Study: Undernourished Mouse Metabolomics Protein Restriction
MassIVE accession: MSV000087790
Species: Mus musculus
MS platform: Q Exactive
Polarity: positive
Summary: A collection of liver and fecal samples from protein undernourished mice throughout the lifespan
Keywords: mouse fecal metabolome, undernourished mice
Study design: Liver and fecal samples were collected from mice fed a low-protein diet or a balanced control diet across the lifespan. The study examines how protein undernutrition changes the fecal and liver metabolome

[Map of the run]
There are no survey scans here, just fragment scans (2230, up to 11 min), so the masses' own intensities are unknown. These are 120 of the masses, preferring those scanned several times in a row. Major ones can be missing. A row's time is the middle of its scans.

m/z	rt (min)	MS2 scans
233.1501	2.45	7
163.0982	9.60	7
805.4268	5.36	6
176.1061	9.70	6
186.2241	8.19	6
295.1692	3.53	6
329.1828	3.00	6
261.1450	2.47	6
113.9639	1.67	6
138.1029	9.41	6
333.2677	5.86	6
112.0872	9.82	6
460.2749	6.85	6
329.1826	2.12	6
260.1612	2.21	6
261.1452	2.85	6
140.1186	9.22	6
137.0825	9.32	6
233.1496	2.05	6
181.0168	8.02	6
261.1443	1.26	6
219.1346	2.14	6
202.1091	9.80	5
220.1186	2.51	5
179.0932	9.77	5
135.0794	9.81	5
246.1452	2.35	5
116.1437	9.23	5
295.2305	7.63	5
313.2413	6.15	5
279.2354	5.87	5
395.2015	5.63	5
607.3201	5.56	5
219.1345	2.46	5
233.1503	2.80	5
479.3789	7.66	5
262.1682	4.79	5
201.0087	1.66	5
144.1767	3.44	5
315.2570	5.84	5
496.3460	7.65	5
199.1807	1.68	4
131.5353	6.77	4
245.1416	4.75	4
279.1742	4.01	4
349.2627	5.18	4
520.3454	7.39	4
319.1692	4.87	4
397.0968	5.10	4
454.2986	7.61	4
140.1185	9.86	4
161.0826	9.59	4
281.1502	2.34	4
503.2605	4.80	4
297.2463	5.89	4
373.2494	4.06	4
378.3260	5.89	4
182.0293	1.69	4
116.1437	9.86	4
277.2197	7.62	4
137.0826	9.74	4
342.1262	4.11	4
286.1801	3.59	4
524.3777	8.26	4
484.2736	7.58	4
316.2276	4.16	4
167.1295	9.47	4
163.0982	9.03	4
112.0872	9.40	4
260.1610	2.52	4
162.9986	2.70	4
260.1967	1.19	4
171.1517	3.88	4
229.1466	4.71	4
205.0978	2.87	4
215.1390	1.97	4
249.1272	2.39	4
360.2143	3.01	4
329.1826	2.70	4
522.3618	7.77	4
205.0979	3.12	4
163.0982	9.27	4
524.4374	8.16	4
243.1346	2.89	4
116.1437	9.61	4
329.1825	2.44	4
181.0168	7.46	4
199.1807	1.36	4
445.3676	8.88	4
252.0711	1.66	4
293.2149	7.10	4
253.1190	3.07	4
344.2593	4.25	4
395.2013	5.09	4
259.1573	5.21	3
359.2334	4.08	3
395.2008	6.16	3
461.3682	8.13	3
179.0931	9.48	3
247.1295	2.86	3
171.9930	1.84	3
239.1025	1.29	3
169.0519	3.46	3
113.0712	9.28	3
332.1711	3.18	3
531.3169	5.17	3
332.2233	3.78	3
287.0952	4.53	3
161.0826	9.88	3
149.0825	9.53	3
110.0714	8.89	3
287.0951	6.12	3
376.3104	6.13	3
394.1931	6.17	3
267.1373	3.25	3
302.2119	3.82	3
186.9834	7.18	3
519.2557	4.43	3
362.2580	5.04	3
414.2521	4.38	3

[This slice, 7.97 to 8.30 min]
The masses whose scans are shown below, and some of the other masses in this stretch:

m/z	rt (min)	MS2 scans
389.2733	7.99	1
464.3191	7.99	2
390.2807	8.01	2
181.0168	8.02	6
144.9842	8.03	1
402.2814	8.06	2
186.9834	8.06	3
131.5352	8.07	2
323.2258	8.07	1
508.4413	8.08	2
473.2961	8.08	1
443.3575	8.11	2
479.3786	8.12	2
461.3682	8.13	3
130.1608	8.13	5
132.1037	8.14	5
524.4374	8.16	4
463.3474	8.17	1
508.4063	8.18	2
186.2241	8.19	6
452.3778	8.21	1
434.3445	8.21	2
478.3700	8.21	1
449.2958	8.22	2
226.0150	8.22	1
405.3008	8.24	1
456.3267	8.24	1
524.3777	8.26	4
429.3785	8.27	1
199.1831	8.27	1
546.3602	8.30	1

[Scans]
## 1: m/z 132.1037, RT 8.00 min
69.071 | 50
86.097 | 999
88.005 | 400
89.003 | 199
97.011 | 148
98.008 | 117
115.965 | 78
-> Losses from the precursor: CH2O2 to 86.097. Fragments with one fitting formula: 86.097 C5H12N+. Commonly read as 86.097 (leucine or isoleucine immonium), though other structures fit.

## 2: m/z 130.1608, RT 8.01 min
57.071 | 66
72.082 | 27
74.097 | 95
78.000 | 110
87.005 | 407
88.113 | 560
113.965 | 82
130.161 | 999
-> Losses from the precursor: C3H6 to 88.113, C4H8 to 74.097. Fragments with one fitting formula: 88.113 C5H14N+, 74.097 C4H12N+, 57.071 C4H9+.

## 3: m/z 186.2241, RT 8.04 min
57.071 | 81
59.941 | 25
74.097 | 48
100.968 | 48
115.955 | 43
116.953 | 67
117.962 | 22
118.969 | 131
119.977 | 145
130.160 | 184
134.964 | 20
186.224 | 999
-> The ion is C12H28N+.

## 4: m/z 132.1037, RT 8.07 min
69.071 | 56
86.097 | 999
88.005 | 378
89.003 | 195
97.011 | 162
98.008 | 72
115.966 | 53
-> Losses from the precursor: CH2O2 to 86.097. Fragments with one fitting formula: 86.097 C5H12N+, 69.071 C5H9+. Commonly read as 86.097 (leucine or isoleucine immonium), though other structures fit.

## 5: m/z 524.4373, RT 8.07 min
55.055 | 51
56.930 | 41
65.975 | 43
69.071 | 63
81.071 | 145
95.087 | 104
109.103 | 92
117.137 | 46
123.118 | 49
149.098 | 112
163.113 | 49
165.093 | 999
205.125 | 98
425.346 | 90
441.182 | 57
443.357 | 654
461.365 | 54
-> The ion is C31H58NO5+. Confidence 0.96. Likely class: Prenol lipids.
Assigned peaks:
- 461.365: C29H49O4+
- 163.113: C11H15O+
- 149.098: C10H13O+
- 123.118: C9H15+
- 109.103: C8H13+
- 95.087: C7H11+
- 81.071: C6H9+
- 69.071: C5H9+
- 55.055: C4H7+

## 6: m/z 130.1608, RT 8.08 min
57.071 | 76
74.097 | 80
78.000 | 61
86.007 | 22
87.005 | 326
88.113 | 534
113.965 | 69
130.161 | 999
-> Losses from the precursor: C3H6 to 88.113, C4H8 to 74.097. Fragments with one fitting formula: 88.113 C5H14N+, 74.097 C4H12N+, 57.071 C4H9+.

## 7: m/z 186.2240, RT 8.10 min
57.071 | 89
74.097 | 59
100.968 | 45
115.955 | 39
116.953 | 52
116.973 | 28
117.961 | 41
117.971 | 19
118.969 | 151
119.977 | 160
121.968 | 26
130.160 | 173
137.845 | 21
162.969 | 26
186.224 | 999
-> The ion is C12H28N+.

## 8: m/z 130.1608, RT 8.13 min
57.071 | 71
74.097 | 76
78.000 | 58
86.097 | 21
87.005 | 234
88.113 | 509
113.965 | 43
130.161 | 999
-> Losses from the precursor: C3H6 to 88.113, C4H8 to 74.097. Fragments with one fitting formula: 88.113 C5H14N+, 74.097 C4H12N+, 57.071 C4H9+.

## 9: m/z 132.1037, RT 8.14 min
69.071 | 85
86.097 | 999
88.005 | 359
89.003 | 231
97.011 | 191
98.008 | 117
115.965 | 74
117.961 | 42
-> Losses from the precursor: CH2O2 to 86.097. Fragments with one fitting formula: 86.097 C5H12N+, 69.071 C5H9+. Commonly read as 86.097 (leucine or isoleucine immonium), though other structures fit.

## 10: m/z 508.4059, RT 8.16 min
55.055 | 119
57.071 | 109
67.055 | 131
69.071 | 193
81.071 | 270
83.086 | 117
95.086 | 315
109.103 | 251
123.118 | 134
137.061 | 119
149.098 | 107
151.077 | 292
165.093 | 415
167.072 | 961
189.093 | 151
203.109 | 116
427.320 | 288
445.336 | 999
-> Tentative composition C30H54NO5+. A better scan would help confirm this. Confidence 0.79.
Assigned peaks:
- 427.320: C28H43O3+
- 189.093: C12H13O2+
- 137.061: C8H9O2+
- 123.118: C9H15+
- 109.103: C8H13+
- 95.086: C7H11+
- 83.086: C6H11+
- 81.071: C6H9+
- 69.071: C5H9+
- 67.055: C5H7+
- 57.071: C4H9+
- 55.055: C4H7+

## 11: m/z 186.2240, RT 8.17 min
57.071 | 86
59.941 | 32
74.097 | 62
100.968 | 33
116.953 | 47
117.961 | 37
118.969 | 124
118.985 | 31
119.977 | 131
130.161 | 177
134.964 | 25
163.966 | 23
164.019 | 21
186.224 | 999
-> Losses from the precursor: C4H8 to 130.161. Fragments with one fitting formula: 74.097 C4H12N+, 57.071 C4H9+.

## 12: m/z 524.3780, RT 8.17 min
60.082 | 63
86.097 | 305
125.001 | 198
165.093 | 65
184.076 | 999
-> The ion is C26H55NO7P+. A better scan would help confirm this. Confidence 0.98.
Assigned peaks:
- 184.076: C12H10NO+
- 125.001: C2H6O4P+
- 86.097: C5H12N+
- 60.082: C3H10N+

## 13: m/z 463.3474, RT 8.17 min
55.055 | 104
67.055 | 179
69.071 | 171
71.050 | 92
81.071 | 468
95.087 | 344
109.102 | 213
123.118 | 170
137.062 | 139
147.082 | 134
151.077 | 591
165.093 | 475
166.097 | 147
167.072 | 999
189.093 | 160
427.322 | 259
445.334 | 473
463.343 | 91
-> Tentative composition C28H47O5+. A better scan would help confirm this. Some main peaks are unassigned, so the spectrum may be mixed.

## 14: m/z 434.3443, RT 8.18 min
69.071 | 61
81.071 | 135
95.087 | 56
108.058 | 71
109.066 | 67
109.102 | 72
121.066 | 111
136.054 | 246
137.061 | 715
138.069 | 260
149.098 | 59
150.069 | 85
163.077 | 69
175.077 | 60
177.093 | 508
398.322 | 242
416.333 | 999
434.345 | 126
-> Losses from the precursor: H2O to 416.333, 2 H2O to 398.322. Fragments with one fitting formula: 109.102 C8H13+, 109.066 C7H9O+, 95.087 C7H11+, 81.071 C6H9+, 69.071 C5H9+.

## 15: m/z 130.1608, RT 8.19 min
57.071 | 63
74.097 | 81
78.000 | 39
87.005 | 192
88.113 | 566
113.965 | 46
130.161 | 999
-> Losses from the precursor: C3H6 to 88.113, C4H8 to 74.097. Fragments with one fitting formula: 88.113 C5H14N+, 74.097 C4H12N+, 57.071 C4H9+.

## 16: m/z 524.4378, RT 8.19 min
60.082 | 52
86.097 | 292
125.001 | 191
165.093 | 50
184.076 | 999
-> Fragments with one fitting formula: 86.097 C5H12N+, 60.082 C3H10N+.

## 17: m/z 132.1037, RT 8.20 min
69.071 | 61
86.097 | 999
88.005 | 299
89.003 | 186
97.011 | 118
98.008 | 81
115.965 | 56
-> Losses from the precursor: CH2O2 to 86.097. Fragments with one fitting formula: 86.097 C5H12N+, 69.071 C5H9+. Commonly read as 86.097 (leucine or isoleucine immonium), though other structures fit.

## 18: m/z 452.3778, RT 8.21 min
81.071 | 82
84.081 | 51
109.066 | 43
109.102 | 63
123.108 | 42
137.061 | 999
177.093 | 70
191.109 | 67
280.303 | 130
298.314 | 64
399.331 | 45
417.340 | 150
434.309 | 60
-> Tentative composition C27H50NO4+. Confidence 0.71.
Assigned peaks:
- 417.340: C27H45O3+ (H2O + NH3 lost)
- 177.093: C11H13O2+
- 137.061: C8H9O2+
- 109.102: C8H13+
- 109.066: C7H9O+
- 81.071: C6H9+

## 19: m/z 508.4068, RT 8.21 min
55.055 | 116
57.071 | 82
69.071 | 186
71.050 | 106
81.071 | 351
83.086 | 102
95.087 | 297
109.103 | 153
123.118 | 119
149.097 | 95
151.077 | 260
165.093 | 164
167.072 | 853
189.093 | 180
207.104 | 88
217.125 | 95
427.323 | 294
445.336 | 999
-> Fragments with one fitting formula: 123.118 C9H15+, 109.103 C8H13+, 95.087 C7H11+, 83.086 C6H11+, 81.071 C6H9+, 69.071 C5H9+, 57.071 C4H9+, 55.055 C4H7+.

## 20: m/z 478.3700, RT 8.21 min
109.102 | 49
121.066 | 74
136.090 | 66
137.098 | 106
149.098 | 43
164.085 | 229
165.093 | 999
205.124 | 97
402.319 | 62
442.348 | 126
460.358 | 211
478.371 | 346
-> Losses from the precursor: H2O to 460.358, 2 H2O to 442.348. Tentative formulas, best first: C29H52NO2S+, score 0.26.

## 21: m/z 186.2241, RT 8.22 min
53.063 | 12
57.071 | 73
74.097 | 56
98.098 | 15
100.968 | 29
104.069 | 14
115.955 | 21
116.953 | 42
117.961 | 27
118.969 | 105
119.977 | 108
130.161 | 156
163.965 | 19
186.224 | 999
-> Losses from the precursor: C4H8 to 130.161. Fragments with one fitting formula: 130.161 C8H20N+, 74.097 C4H12N+, 57.071 C4H9+.

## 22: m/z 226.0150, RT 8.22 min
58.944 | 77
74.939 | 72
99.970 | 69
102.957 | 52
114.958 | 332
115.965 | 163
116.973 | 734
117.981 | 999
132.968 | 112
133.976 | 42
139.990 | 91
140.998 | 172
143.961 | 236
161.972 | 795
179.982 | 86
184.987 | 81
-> Reads as inorganic or metal-containing ion. Confidence 0.80.

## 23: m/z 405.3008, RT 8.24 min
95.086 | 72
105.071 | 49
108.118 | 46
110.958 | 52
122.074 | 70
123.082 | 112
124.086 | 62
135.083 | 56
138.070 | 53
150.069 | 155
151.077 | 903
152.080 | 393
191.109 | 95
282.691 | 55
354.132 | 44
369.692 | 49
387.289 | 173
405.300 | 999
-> Tentative composition C25H41O4+. A better scan would help confirm this.

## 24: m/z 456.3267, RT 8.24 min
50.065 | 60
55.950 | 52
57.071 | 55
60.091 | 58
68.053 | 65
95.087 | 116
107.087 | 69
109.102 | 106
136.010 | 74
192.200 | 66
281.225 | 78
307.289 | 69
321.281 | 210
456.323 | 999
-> Tentative composition C27H42N3O3+. A better scan would help confirm this. Confidence 0.68.
Assigned peaks:
- 456.323: C27H42N3O3+ (precursor)
- 321.281: C21H37O2+
- 109.102: C8H13+
- 95.087: C7H11+
- 57.071: C4H9+

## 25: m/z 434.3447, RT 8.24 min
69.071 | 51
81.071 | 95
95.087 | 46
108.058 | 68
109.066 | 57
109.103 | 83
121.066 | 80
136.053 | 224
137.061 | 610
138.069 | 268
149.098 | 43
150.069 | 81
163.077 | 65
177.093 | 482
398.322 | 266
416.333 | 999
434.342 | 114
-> Losses from the precursor: H2O to 416.333, 2 H2O to 398.322. Fragments with one fitting formula: 109.103 C8H13+, 109.066 C7H9O+, 81.071 C6H9+, 69.071 C5H9+.

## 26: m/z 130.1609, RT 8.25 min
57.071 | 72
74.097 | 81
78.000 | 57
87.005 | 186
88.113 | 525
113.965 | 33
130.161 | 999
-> Losses from the precursor: C3H6 to 88.113, C4H8 to 74.097. Fragments with one fitting formula: 88.113 C5H14N+, 74.097 C4H12N+, 57.071 C4H9+.

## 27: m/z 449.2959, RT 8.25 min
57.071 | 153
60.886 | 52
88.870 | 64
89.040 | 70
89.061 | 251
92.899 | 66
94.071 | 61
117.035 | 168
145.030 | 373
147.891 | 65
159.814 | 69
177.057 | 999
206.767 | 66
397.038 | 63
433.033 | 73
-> Fragments with one fitting formula: 89.061 C4H9O2+, 89.040 C7H5+, 57.071 C4H9+. Commonly read as 89.061 (polyethylene glycol unit), though other structures fit.

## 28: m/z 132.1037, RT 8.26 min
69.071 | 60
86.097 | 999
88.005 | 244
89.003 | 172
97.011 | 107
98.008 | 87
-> Losses from the precursor: CH2O2 to 86.097. Fragments with one fitting formula: 86.097 C5H12N+, 69.071 C5H9+. Commonly read as 86.097 (leucine or isoleucine immonium), though other structures fit.

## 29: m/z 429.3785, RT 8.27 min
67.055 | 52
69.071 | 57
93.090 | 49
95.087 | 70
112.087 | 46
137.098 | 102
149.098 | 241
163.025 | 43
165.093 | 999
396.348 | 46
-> Fragments with one fitting formula: 95.087 C7H11+, 69.071 C5H9+, 67.055 C5H7+.

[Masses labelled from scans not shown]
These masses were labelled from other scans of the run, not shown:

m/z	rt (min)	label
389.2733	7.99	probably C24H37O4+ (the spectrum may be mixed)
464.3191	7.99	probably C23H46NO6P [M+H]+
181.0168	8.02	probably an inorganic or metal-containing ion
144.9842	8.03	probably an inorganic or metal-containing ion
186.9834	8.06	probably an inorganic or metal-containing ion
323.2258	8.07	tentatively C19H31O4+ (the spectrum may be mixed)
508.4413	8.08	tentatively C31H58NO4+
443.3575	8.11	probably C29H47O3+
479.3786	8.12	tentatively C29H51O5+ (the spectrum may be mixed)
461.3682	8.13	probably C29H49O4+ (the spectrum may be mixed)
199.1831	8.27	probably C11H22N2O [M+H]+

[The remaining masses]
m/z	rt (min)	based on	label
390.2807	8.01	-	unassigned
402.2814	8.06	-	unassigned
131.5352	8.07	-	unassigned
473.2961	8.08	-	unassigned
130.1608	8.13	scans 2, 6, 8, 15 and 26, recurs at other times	unassigned (perhaps background, or a peak's tail)
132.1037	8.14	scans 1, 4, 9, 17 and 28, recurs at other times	unassigned (perhaps background, or a peak's tail)
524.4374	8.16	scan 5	C31H58NO5+
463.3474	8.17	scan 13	tentatively C28H47O5+ (the spectrum may be mixed)
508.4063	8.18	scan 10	tentatively C30H54NO5+
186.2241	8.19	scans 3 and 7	probably C12H28N+
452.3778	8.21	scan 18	tentatively C27H50NO4+
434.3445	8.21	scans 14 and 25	unassigned
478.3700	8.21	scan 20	unassigned
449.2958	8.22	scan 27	unassigned
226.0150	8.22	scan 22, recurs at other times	probably an inorganic or metal-containing ion (perhaps background, or a peak's tail)
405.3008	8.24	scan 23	tentatively C25H41O4+
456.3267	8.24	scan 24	tentatively C27H42N3O3+
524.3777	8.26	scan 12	probably C26H55NO7P+
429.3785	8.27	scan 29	unassigned
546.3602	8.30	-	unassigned